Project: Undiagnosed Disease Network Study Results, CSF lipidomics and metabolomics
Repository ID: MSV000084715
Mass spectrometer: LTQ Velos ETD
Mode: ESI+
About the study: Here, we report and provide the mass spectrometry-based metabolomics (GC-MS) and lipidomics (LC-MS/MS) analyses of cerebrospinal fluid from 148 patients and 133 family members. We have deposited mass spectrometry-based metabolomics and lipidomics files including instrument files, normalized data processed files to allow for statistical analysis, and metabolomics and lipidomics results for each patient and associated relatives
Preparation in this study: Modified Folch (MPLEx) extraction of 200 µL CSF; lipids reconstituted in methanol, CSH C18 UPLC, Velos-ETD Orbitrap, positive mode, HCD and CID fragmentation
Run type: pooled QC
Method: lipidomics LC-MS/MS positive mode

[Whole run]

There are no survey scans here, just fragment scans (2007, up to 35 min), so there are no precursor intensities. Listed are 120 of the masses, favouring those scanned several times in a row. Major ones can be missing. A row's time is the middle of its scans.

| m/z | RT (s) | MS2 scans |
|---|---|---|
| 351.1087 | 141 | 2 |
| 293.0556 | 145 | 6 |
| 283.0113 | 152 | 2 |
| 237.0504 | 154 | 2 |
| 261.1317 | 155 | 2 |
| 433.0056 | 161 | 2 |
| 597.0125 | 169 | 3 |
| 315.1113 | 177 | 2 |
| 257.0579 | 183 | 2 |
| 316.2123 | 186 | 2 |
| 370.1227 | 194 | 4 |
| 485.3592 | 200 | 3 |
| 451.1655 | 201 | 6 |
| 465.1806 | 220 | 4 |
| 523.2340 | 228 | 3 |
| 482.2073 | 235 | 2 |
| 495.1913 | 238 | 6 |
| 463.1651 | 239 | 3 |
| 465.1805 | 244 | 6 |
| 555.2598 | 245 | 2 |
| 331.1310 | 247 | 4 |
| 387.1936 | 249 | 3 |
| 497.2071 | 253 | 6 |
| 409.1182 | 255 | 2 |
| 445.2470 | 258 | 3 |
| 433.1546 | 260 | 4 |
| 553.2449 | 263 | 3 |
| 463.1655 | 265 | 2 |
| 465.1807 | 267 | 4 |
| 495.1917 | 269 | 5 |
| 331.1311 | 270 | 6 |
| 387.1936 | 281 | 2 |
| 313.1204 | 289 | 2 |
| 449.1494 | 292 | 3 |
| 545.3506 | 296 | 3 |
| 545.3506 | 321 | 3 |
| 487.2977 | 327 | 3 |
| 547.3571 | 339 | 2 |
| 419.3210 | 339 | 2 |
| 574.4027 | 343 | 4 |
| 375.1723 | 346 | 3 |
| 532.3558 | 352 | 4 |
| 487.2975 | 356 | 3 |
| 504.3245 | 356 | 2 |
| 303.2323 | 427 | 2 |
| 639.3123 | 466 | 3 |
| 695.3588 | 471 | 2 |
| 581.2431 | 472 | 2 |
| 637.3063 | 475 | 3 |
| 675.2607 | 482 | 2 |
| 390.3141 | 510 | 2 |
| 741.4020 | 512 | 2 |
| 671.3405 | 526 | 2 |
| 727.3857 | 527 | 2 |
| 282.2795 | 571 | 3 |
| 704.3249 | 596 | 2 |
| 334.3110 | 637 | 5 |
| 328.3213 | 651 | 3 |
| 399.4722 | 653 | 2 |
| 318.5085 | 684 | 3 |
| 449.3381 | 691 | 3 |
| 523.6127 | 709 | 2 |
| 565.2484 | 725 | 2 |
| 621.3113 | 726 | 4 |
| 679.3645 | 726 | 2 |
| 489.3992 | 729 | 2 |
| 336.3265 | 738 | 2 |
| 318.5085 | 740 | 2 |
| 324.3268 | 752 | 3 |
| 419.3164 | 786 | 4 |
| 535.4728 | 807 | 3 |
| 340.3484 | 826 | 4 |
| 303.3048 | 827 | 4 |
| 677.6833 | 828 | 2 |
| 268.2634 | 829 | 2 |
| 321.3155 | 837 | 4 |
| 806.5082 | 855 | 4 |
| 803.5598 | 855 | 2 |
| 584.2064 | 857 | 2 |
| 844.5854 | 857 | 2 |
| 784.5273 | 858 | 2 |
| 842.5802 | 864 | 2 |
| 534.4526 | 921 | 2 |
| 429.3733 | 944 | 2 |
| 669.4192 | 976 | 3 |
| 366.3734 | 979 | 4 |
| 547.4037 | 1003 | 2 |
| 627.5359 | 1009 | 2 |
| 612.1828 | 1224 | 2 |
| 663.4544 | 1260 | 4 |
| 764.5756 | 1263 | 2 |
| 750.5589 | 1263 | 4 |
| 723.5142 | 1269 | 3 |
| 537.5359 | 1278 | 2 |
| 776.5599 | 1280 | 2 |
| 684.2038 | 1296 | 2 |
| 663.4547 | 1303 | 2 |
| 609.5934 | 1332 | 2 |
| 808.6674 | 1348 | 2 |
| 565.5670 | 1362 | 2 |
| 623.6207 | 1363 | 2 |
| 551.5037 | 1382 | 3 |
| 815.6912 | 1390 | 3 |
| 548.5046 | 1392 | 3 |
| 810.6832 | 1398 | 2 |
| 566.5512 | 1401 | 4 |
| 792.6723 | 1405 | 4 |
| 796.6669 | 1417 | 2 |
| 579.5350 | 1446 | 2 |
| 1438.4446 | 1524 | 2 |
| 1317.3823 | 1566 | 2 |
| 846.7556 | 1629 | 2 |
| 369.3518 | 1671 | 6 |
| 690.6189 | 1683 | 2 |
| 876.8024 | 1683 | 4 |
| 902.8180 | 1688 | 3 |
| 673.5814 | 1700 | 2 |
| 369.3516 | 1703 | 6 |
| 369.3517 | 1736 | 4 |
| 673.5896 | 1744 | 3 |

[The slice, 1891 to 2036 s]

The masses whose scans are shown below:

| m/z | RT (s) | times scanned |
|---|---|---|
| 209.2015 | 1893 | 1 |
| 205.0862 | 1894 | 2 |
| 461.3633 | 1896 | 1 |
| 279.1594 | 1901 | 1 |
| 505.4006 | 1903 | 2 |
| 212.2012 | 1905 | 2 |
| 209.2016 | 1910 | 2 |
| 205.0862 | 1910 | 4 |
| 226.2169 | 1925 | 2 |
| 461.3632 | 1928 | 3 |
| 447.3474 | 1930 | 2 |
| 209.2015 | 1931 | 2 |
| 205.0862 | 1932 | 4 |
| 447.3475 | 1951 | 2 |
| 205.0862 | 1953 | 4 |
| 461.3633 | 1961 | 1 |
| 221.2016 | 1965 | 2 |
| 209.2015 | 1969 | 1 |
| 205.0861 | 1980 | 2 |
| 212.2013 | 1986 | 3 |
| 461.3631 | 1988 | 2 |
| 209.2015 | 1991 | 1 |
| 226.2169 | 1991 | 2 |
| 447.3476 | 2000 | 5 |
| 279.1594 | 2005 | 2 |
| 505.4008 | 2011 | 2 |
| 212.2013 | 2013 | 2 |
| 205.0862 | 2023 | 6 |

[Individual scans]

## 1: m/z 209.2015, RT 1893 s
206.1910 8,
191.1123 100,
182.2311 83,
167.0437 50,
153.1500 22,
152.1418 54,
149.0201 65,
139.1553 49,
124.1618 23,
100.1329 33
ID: Best ion formula, uncertain: C13H25N2+. This scan alone may not settle the call.

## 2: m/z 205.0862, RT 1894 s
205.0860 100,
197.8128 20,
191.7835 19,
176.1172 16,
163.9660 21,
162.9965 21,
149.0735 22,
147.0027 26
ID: Ion formula C12H13O3+; adduct and structure open. This scan alone may not settle the call.

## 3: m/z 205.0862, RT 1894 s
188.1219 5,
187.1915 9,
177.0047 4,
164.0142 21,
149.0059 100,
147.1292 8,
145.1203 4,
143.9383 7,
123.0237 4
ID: Best ion formula, uncertain: C12H13O3+. This scan alone may not settle the call. Much of the strong signal is not assigned to this ion.

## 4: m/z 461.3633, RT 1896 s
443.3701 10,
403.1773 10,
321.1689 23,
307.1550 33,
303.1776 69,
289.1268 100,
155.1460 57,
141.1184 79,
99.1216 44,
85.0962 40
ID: Best ion formula, uncertain: C29H49O4+. This ion alone may not settle the call. Much of the strong signal is not assigned to this ion.

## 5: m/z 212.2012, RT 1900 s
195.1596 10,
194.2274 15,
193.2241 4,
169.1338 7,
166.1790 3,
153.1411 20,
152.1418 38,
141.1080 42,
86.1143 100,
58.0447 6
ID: Best ion formula, uncertain: C13H26NO+. This scan alone may not settle the call. Much of the strong signal is not assigned to this ion.

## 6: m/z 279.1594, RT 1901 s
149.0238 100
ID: C16H23O4+; most likely C16H22O4 as [M+H]+. No structure assigned.
Assigned peaks: 149.0238 C8H5O3+
Chance of each structure for C16H22O4 [M+H]+: Dibutyl phthalate, CCCCOC(=O)c1ccccc1C(=O)OCCCC (0.30); Diisobutyl phthalate, CC(C)COC(=O)c1ccccc1C(=O)OCC(C)C (0.07); Octyl hydrogen phthalate, CCCCCCCCOC(=O)c1ccccc1C(=O)O (0.07); none of these (0.56)

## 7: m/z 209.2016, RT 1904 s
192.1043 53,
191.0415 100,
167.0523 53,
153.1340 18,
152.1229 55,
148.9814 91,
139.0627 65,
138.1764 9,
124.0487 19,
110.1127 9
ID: Best ion formula, uncertain: C13H25N2+. This scan alone may not settle the call.

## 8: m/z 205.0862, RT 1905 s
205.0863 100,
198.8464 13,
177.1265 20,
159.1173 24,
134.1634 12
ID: Ion formula C12H13O3+; adduct and structure open. This scan alone may not settle the call.

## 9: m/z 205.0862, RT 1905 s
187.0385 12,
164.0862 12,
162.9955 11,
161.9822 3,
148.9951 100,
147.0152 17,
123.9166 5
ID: Ion formula C12H13O3+; adduct and structure open. This scan alone may not settle the call. Much of the strong signal is not assigned to this ion.

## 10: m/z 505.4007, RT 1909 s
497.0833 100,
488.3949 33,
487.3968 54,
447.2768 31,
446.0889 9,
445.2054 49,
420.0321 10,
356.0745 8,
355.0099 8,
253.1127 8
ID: Best ion formula, uncertain: C30H53N2O4+.

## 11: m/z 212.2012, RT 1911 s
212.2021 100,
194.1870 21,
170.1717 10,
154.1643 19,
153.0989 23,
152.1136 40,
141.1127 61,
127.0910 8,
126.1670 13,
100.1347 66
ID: Best ion formula, uncertain: C13H26NO+. Much of the strong signal is not assigned to this ion.

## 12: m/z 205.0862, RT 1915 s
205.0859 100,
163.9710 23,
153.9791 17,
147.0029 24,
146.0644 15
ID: Best ion formula, uncertain: C12H13O3+.

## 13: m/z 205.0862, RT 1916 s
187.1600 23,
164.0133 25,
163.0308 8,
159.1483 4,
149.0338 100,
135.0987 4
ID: Ion formula C12H13O3+; adduct and structure open. This scan alone may not settle the call. Much of the strong signal is not assigned to this ion.

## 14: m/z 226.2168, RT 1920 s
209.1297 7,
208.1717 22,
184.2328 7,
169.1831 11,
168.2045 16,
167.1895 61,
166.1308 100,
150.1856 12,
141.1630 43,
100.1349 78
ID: Best ion formula, uncertain: C14H28NO+. This scan alone may not settle the call. Much of the strong signal is not assigned to this ion.

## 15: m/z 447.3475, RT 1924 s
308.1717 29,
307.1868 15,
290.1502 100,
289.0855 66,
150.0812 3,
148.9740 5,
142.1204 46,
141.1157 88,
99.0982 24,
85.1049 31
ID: Best ion formula, uncertain: C28H47O4+. Much of the strong signal is not assigned to this ion.

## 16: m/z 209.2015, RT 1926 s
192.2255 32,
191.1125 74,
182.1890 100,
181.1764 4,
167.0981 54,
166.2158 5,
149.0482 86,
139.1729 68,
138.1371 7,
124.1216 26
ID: Best ion formula, uncertain: C13H25N2+. This scan alone may not settle the call.

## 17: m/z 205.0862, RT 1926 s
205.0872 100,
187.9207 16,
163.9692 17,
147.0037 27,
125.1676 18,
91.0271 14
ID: Best ion formula, uncertain: C12H13O3+. This scan alone may not settle the call.

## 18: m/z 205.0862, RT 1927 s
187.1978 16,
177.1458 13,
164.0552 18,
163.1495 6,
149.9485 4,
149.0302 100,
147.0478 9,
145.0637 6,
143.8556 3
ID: Best ion formula, uncertain: C12H13O3+. This scan alone may not settle the call. Much of the strong signal is not assigned to this ion.

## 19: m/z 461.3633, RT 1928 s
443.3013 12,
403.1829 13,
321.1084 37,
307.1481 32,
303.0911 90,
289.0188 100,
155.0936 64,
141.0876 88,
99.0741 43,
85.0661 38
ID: Best ion formula, uncertain: C29H49O4+. This ion alone may not settle the call. Much of the strong signal is not assigned to this ion.

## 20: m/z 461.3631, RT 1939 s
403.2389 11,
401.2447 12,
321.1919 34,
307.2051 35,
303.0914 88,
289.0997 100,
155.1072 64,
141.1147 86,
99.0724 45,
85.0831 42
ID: Best ion formula, uncertain: C29H49O4+. This ion alone may not settle the call. Much of the strong signal is not assigned to this ion.

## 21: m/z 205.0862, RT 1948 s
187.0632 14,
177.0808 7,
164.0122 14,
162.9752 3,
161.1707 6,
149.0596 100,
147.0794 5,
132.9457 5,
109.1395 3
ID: Best ion formula, uncertain: C12H13O3+.
Assigned peaks: 149.0596 C9H9O2+ loss of C3H4O

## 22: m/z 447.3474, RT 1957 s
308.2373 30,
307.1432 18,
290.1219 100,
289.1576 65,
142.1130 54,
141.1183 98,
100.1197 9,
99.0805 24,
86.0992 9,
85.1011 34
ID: Best ion formula, uncertain: C28H47O4+. This scan alone may not settle the call. Much of the strong signal is not assigned to this ion.

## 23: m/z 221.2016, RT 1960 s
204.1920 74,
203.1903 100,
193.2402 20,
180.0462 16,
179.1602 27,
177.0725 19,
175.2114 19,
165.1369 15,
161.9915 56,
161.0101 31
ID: Precursor loses H2O to 203.1903.

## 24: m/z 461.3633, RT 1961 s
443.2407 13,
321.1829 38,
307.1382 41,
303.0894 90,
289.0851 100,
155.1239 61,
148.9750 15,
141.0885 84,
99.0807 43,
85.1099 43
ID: Best ion formula, uncertain: C29H49O4+. This ion alone may not settle the call. Much of the strong signal is not assigned to this ion.

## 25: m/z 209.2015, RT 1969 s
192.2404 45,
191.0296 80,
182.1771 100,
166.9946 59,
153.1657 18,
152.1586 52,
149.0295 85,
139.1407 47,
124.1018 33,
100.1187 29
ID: Ion formula C13H25N2+; adduct and structure open. This scan alone may not settle the call.

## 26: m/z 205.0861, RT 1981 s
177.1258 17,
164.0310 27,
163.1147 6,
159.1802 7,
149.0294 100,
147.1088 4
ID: Best ion formula, uncertain: C12H13O3+. This scan alone may not settle the call. Much of the strong signal is not assigned to this ion.

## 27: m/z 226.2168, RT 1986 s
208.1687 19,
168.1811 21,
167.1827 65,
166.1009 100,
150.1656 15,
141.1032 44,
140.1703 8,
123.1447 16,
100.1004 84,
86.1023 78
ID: Best ion formula, uncertain: C14H28NO+. This scan alone may not settle the call. Much of the strong signal is not assigned to this ion.

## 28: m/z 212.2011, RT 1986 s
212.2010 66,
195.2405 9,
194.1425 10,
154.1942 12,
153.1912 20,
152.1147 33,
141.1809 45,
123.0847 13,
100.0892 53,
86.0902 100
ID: Best ion formula, uncertain: C13H26NO+. Much of the strong signal is not assigned to this ion.

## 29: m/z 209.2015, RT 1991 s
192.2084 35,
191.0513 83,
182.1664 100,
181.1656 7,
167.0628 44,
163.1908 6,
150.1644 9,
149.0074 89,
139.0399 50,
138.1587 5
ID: Likely siloxane background ion. This scan alone may not settle the call.

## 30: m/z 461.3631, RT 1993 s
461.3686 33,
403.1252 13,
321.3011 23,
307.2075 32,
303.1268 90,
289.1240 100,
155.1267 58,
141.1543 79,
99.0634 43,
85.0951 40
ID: Best ion formula, uncertain: C29H49O4+. This ion alone may not settle the call. Much of the strong signal is not assigned to this ion.

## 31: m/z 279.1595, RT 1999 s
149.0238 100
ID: C16H23O4+; most likely C16H22O4 as [M+H]+. No structure assigned.
Assigned peaks: 149.0238 C8H5O3+
Chance of each structure for C16H22O4 [M+H]+: Dibutyl phthalate, CCCCOC(=O)c1ccccc1C(=O)OCCCC (0.30); Diisobutyl phthalate, CC(C)COC(=O)c1ccccc1C(=O)OCC(C)C (0.06); Octyl hydrogen phthalate, CCCCCCCCOC(=O)c1ccccc1C(=O)O (0.06); none of these (0.58)

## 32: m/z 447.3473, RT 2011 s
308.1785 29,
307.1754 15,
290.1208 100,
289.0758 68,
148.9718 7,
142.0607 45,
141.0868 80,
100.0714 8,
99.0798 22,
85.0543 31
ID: Best ion formula, uncertain: C28H47O4+. Much of the strong signal is not assigned to this ion.

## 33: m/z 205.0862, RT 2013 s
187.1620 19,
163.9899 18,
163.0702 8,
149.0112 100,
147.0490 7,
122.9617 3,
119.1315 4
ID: Best ion formula, uncertain: C12H13O3+. This scan alone may not settle the call. Much of the strong signal is not assigned to this ion.

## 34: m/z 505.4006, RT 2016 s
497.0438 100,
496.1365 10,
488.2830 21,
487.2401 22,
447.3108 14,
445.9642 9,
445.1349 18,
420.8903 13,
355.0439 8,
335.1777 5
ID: Best ion formula, uncertain: C30H53N2O4+. This scan alone may not settle the call. Much of the strong signal is not assigned to this ion.

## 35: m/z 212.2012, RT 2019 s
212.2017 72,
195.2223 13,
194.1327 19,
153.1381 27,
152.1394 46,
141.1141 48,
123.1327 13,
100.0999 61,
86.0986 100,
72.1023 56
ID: Best ion formula, uncertain: C13H26NO+. This scan alone may not settle the call. Much of the strong signal is not assigned to this ion.

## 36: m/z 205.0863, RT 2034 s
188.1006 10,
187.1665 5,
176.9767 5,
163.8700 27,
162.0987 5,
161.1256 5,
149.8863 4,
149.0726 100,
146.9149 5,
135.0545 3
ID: Best ion formula, uncertain: C12H13O3+. This scan alone may not settle the call. Much of the strong signal is not assigned to this ion.

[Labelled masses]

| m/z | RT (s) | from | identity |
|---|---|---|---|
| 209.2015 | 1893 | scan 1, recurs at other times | tentatively C13H25N2+ (perhaps background, or a peak's tail) |
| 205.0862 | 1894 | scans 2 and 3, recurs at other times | probably C12H13O3+ (perhaps background, or a peak's tail) |
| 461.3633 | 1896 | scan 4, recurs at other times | tentatively C29H49O4+ (the spectrum may be mixed) (perhaps background, or a peak's tail) |
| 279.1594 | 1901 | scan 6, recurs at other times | probably C16H22O4 [M+H]+ (perhaps background, or a peak's tail) |
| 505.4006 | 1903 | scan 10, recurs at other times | tentatively C30H53N2O4+ (perhaps background, or a peak's tail) |
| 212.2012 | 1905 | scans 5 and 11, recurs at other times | tentatively C13H26NO+ (the spectrum may be mixed) (perhaps background, or a peak's tail) |
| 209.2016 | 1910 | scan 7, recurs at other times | tentatively C13H25N2+ (perhaps background, or a peak's tail) |
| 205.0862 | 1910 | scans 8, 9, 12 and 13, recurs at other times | probably C12H13O3+ (perhaps background, or a peak's tail) |
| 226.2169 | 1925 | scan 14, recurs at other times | tentatively C14H28NO+ (the spectrum may be mixed) (perhaps background, or a peak's tail) |
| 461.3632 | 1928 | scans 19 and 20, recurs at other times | tentatively C29H49O4+ (the spectrum may be mixed) (perhaps background, or a peak's tail) |
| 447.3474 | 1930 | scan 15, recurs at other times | tentatively C28H47O4+ (the spectrum may be mixed) (perhaps background, or a peak's tail) |
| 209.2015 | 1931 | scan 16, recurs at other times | tentatively C13H25N2+ (perhaps background, or a peak's tail) |
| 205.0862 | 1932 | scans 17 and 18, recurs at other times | tentatively C12H13O3+ (perhaps background, or a peak's tail) |
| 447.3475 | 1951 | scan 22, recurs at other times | tentatively C28H47O4+ (the spectrum may be mixed) (perhaps background, or a peak's tail) |
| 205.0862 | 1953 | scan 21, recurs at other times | tentatively C12H13O3+ (perhaps background, or a peak's tail) |
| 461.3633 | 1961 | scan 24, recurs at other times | tentatively C29H49O4+ (the spectrum may be mixed) (perhaps background, or a peak's tail) |
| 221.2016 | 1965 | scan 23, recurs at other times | unassigned (perhaps background, or a peak's tail) |
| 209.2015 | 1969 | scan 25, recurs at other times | probably C13H25N2+ (perhaps background, or a peak's tail) |
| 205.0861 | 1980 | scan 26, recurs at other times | tentatively C12H13O3+ (the spectrum may be mixed) (perhaps background, or a peak's tail) |
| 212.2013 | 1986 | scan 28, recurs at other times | tentatively C13H26NO+ (the spectrum may be mixed) (perhaps background, or a peak's tail) |
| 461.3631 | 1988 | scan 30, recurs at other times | tentatively C29H49O4+ (the spectrum may be mixed) (perhaps background, or a peak's tail) |
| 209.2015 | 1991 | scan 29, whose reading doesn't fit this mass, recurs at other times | unassigned (perhaps background, or a peak's tail) |
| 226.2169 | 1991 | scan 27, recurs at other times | tentatively C14H28NO+ (the spectrum may be mixed) (perhaps background, or a peak's tail) |
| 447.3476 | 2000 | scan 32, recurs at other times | tentatively C28H47O4+ (the spectrum may be mixed) (perhaps background, or a peak's tail) |
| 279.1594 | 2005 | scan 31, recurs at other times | probably C16H22O4 [M+H]+ (perhaps background, or a peak's tail) |
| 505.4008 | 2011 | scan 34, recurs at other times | tentatively C30H53N2O4+ (the spectrum may be mixed) (perhaps background, or a peak's tail) |
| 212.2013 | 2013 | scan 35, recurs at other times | tentatively C13H26NO+ (the spectrum may be mixed) (perhaps background, or a peak's tail) |
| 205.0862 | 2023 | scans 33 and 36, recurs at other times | tentatively C12H13O3+ (the spectrum may be mixed) (perhaps background, or a peak's tail) |